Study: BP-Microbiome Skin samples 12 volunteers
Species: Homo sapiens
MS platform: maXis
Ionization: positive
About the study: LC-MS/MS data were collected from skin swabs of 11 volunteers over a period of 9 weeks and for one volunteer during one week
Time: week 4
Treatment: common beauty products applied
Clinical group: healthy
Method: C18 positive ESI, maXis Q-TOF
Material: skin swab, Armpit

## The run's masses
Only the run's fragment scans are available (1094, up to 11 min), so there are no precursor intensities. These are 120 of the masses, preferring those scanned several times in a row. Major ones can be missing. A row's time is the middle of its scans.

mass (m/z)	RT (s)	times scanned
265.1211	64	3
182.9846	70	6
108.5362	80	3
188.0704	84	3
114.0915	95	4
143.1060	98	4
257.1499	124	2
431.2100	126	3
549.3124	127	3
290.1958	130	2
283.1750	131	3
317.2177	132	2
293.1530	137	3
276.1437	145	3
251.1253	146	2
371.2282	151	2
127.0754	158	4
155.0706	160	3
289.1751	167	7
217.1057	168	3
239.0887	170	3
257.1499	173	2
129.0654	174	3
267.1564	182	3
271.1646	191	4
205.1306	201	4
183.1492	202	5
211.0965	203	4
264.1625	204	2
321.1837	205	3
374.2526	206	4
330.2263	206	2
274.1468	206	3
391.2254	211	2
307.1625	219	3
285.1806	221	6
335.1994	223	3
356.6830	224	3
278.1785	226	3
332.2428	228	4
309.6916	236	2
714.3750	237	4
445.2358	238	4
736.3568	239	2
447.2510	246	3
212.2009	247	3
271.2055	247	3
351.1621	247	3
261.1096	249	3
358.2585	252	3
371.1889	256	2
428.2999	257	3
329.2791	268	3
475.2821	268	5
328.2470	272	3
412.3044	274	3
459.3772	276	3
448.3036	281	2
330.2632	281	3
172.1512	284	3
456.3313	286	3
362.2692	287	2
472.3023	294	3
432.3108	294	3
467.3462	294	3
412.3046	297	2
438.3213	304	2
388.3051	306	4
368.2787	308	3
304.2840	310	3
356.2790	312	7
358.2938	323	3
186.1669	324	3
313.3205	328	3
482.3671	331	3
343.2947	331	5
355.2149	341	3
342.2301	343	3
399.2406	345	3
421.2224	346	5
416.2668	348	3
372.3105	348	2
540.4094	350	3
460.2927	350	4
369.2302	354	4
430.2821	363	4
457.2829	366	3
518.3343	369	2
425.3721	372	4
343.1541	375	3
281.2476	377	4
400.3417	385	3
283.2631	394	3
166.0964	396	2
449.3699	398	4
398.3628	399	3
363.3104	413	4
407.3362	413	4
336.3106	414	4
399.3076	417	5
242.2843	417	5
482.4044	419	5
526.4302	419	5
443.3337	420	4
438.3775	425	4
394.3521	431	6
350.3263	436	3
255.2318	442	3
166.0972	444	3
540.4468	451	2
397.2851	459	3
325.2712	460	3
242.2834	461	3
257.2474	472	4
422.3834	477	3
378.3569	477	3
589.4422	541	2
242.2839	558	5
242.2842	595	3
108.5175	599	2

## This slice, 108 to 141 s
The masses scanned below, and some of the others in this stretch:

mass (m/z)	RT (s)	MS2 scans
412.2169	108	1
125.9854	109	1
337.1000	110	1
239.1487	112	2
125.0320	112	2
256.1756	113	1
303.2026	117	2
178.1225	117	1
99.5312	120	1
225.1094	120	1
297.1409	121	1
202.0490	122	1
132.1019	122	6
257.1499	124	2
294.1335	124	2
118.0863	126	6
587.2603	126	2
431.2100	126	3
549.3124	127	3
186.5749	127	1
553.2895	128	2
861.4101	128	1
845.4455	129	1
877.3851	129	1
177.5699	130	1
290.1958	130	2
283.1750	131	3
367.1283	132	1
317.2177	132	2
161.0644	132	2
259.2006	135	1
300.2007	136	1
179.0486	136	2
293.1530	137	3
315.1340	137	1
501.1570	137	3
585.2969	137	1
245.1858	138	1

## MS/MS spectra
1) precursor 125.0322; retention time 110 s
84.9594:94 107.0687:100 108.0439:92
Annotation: Tentative composition C5H5N2O2+.

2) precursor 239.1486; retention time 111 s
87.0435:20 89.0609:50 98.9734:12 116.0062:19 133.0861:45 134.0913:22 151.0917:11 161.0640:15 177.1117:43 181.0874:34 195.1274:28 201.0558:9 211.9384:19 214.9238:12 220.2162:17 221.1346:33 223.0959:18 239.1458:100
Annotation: Formula candidates: C10H23O6+, score 0.51. The first would be C10H22O6 as [M+H]+. Assuming C10H23O6+: assigned ions: 177.1117 C8H17O4+, 133.0861 C6H13O3+, 89.0609 C4H9O2+, 87.0435 C4H7O2+.

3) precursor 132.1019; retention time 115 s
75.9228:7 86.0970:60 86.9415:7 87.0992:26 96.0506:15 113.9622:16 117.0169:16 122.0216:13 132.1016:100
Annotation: Composition C6H14NO2+; not identified further. This scan alone may not settle the call.

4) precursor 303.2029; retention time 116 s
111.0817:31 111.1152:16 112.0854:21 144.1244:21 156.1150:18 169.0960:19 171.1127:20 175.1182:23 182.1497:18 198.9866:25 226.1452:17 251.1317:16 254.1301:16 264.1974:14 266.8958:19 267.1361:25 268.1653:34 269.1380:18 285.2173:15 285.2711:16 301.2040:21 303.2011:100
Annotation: Precursor loses H2O + NH3 to 268.1653. By mass alone: 111.0817 C7H11O+.

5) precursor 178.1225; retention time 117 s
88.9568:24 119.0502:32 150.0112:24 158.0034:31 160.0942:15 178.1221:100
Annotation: Tentative composition C11H16NO+.

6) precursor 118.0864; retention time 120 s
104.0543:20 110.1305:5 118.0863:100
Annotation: Tentative composition C5H12NO2+. This scan alone may not settle the call.

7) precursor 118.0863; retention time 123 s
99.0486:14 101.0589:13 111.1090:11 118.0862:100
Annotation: Composition C5H12NO2+; not identified further.

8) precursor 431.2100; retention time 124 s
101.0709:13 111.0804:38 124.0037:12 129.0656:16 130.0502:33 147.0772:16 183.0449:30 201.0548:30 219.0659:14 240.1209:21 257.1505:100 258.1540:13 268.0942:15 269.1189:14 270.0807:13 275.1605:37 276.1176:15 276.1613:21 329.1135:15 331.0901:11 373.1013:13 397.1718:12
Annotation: By mass alone: 101.0709 C4H9N2O+.

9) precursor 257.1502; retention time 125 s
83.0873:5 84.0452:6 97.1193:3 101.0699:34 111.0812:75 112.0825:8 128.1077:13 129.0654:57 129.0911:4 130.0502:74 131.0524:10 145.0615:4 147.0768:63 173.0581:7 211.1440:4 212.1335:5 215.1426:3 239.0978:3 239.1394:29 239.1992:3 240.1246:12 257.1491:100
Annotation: Ion C12H21N2O4+, likely [M+H]+ of C12H20N2O4; structure open. Class: Carboxylic acids and derivatives.
Peaks: 257.1491 = C12H21N2O4+ precursor; 240.1246 = C12H18NO4+; 239.1394 = C12H19N2O3+; 211.1440 = C11H19N2O2+; 147.0768 = C5H11N2O3+; 145.0615 = C5H9N2O3+; 130.0502 = C5H8NO3+; 129.0911 = C7H13O2+; 129.0654 = C5H9N2O2+; 128.1077 = C7H14NO+; 111.0812 = C7H11O+; 101.0699 = C4H9N2O+; 84.0452 = C4H6NO+
Structure candidates for C12H20N2O4 [M+H]+, most likely first: N(2)-[(2E)-3-methylhex-2-enoyl]-glutamine, CCCC(C)=CC(=O)NC(CCC(N)=O)C(=O)O, p=0.17; 5-amino-2-(hept-2-enoylamino)-5-oxopentanoic acid, CCCCC=CC(=O)NC(CCC(N)=O)C(=O)O (in silico), p=0.06; none of these, p=0.77

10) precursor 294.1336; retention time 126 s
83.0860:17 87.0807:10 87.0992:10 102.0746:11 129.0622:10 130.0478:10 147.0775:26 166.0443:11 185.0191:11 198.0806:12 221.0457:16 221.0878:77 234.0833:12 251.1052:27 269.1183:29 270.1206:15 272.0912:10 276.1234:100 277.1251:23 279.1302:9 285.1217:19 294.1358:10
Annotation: Tentative composition C15H20NO5+. Some main peaks are unassigned, so the spectrum may be mixed.

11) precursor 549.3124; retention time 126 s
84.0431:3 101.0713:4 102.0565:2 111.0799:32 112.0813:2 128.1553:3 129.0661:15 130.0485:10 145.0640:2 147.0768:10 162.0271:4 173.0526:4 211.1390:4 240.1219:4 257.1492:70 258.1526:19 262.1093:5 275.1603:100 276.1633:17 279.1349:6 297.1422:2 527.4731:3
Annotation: Composition C24H45N4O10+; not identified further. Class: Carboxylic acids and derivatives.
Peaks: 279.1349 = C14H19N2O4+; 275.1603 = C12H23N2O5+; 257.1492 = C12H21N2O4+; 240.1219 = C12H18NO4+; 147.0768 = C5H11N2O3+; 129.0661 = C5H9N2O2+; 111.0799 = C7H11O+; 101.0713 = C4H9N2O+

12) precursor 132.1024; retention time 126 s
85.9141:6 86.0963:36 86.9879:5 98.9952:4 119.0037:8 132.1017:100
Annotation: Ion C6H14NO2+, likely [M+H]+ of C6H13NO2; structure open. Class: Carboxylic acids and derivatives.
Peaks: 132.1017 = C6H14NO2+ precursor; 86.0963 = C5H12N+
Structure candidates for C6H13NO2 [M+H]+, most likely first: Isoleucine, CCC(C)C(N)C(=O)O, p=0.26; Leucine, CC(C)CC(N)C(=O)O, p=0.06; none of these, p=0.68

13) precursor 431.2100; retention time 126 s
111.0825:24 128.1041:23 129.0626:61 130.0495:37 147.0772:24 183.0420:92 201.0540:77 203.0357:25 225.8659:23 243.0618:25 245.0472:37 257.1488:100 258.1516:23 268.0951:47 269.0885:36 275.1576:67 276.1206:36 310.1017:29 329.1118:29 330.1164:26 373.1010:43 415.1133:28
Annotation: Unknown.

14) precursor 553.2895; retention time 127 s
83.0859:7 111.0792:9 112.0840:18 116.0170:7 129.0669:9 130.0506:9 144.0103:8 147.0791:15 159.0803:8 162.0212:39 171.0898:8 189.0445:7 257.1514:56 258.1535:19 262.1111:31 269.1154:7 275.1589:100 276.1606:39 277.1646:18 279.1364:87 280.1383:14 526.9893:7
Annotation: By mass alone: 83.0859 C6H11+.

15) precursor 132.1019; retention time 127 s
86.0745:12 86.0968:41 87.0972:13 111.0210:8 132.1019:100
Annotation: Ion C6H14NO2+, likely [M+H]+ of C6H13NO2; structure open. Class: Carboxylic acids and derivatives.
Peaks: 132.1019 = C6H14NO2+ precursor; 86.0968 = C5H12N+
Structure candidates for C6H13NO2 [M+H]+, most likely first: Leucine, CC(C)CC(N)C(=O)O, p=0.26; Isoleucine, CCC(C)C(N)C(=O)O, p=0.04; none of these, p=0.70

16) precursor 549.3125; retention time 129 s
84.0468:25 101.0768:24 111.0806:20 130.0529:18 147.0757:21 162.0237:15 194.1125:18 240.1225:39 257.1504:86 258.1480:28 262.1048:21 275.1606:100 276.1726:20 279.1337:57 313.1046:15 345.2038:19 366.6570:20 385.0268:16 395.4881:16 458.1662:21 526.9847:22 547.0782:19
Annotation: Composition C24H45N4O10+; not identified further. This scan alone may not settle the call.
Peaks: 279.1337 = C14H19N2O4+; 275.1606 = C12H23N2O5+; 258.1480 = C16H20NO2+; 257.1504 = C12H21N2O4+; 240.1225 = C12H18NO4+; 194.1125 = C6H16N3O4+; 147.0757 = C5H11N2O3+; 111.0806 = C7H11O+

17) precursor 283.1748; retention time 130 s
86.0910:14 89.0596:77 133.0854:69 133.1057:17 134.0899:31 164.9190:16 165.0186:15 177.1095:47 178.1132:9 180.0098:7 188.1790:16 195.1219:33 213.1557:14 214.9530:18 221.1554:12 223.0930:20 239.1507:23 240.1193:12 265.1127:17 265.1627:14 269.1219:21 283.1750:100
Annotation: [M+H]+ of C12H26O7; a weak lead is Hexaethylene glycol, OCCOCCOCCOCCOCCOCCO or something close to it.

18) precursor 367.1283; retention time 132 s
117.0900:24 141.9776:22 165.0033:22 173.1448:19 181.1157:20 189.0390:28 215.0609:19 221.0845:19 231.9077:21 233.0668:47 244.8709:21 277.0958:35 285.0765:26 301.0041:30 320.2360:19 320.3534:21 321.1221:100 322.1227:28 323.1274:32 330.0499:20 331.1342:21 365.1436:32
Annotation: Precursor loses CH2O2 to 321.1221.

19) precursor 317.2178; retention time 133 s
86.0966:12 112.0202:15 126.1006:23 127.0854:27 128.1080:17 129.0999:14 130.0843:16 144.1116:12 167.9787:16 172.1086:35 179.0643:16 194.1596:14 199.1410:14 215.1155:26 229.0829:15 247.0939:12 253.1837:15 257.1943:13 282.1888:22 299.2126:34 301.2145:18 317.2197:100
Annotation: Precursor loses C2H4O2 to 257.1943. By mass alone: 144.1116 C6H14N3O+, 128.1080 C7H14NO+, 86.0966 C5H12N+. Possible markers: 86.0966 (leucine or isoleucine immonium).

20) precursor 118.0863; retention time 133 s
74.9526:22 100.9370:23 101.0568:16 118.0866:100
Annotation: Tentative composition C5H12NO2+.

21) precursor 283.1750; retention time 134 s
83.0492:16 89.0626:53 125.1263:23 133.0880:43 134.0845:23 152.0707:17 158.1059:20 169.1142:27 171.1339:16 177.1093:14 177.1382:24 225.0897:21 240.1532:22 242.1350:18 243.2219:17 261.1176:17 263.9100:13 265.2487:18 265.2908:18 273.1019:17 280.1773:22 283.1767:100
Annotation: Composition C12H27O7+; not identified further. This scan alone may not settle the call. Some main peaks are unassigned, so the spectrum may be mixed.

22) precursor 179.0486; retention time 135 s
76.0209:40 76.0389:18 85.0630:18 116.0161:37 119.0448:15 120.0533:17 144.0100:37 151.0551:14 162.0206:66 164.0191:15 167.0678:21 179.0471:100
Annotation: Composition C5H11N2O3S+; not identified further. Class: Carboxylic acids and derivatives.
Peaks: 179.0471 = C5H11N2O3S+ precursor; 162.0206 = C5H8NO3S+; 144.0100 = C5H6NO2S+; 119.0448 = C3H7N2O3+; 116.0161 = C4H6NOS+; 76.0389 = C2H6NO2+; 76.0209 = C2H6NS+

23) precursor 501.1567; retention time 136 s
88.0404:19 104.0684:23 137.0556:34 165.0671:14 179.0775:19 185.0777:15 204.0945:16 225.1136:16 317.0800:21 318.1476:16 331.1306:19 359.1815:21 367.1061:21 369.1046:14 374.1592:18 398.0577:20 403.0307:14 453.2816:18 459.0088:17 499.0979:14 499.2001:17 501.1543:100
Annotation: Tentative composition C20H30NaO13+. Another ion of the same compound would help confirm this.

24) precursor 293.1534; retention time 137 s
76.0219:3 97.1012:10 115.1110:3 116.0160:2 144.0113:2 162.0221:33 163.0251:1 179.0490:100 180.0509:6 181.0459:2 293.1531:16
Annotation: [M+H]+ of C12H24N2O4S; probably S-(1-hydroxy-3-methylhexan-3-yl)-cysteinylglycine, CCCC(C)(CCO)SCC(N)C(=O)NCC(=O)O or a near isomer. Class: Carboxylic acids and derivatives.
Peaks: 293.1531 = C12H25N2O4S+ precursor; 179.0490 = C5H11N2O3S+; 162.0221 = C5H8NO3S+; 97.1012 = C7H13+

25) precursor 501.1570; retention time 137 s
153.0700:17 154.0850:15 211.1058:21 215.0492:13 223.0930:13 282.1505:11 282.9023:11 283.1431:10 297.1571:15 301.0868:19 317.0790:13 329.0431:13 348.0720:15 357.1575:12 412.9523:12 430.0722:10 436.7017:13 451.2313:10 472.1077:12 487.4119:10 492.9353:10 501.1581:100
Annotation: Composition C20H30NaO13+; not identified further. Another ion of the same compound would help confirm this.

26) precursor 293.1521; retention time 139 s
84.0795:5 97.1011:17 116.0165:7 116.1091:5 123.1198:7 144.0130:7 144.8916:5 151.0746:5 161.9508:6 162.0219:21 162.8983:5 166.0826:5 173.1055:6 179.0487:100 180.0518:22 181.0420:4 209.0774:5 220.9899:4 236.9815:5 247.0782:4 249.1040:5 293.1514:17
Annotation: [M+H]+ of C12H24N2O4S; a weak lead is S-(1-hydroxy-3-methylhexan-3-yl)-cysteinylglycine, CCCC(C)(CCO)SCC(N)C(=O)NCC(=O)O or something close to it. Class: Carboxylic acids and derivatives.
Peaks: 293.1514 = C12H25N2O4S+ precursor; 179.0487 = C5H11N2O3S+; 173.1055 = C11H13N2+; 162.0219 = C5H8NO3S+; 151.0746 = C9H11O2+; 116.0165 = C4H6NOS+; 97.1011 = C7H13+; 84.0795 = C5H10N+

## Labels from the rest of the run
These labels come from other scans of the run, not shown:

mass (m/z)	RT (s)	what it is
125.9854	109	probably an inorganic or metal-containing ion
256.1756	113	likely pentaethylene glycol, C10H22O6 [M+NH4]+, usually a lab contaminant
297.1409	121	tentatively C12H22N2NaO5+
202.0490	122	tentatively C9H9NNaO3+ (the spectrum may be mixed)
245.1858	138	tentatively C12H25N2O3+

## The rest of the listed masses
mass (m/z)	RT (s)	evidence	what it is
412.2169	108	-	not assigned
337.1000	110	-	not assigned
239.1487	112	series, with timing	probably [M+H]+ of the molecule that gives 256.1756 (likely pentaethylene glycol), usually a lab contaminant
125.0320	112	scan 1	tentatively C5H5N2O2+
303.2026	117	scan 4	not assigned
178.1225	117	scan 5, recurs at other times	tentatively C11H16NO+ (perhaps background, or a peak's tail)
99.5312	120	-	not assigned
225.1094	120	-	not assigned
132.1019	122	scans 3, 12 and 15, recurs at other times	probably C6H13NO2 [M+H]+ (perhaps background, or a peak's tail)
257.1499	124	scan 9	probably C12H20N2O4 [M+H]+
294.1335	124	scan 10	tentatively C15H20NO5+ (the spectrum may be mixed)
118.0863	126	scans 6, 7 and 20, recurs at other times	tentatively C5H12NO2+ (perhaps background, or a peak's tail)
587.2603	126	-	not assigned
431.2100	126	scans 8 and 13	not assigned
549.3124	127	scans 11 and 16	C24H45N4O10+
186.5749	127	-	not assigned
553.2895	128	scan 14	not assigned
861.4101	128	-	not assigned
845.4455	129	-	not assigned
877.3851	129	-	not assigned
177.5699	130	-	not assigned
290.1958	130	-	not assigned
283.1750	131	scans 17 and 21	tentatively Hexaethylene glycol or an isomer, C12H26O7 [M+H]+, usually a lab contaminant
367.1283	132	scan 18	not assigned
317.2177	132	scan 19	not assigned
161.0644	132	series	probably an ethoxylated polymer, one of a series 44.026 Da apart in neutral mass
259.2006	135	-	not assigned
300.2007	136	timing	probably [M+NH4]+ of the molecule that gives 283.1750 (tentatively Hexaethylene glycol or an isomer), usually a lab contaminant
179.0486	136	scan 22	C5H11N2O3S+
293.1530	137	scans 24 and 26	likely S-(1-hydroxy-3-methylhexan-3-yl)-cysteinylglycine or an isomer, C12H24N2O4S [M+H]+
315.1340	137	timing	probably [M+Na]+ of the molecule that gives 293.1530 (C12H24N2O4S)
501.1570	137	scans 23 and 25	tentatively C20H30NaO13+
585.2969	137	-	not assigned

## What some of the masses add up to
- At 113 s, 2 masses probably come from one molecule, likely pentaethylene glycol (C10H22O6), usually a lab contaminant: 256.1756 [M+NH4]+ and 239.1487 [M+H]+.
- At 131 s, 2 masses probably come from one molecule, tentatively Hexaethylene glycol or an isomer (C12H26O7), usually a lab contaminant: 283.1750 [M+H]+ and 300.2007 [M+NH4]+.
- At 137 s, 2 masses probably come from one molecule, likely S-(1-hydroxy-3-methylhexan-3-yl)-cysteinylglycine or an isomer (C12H24N2O4S): 293.1530 [M+H]+ and 315.1340 [M+Na]+.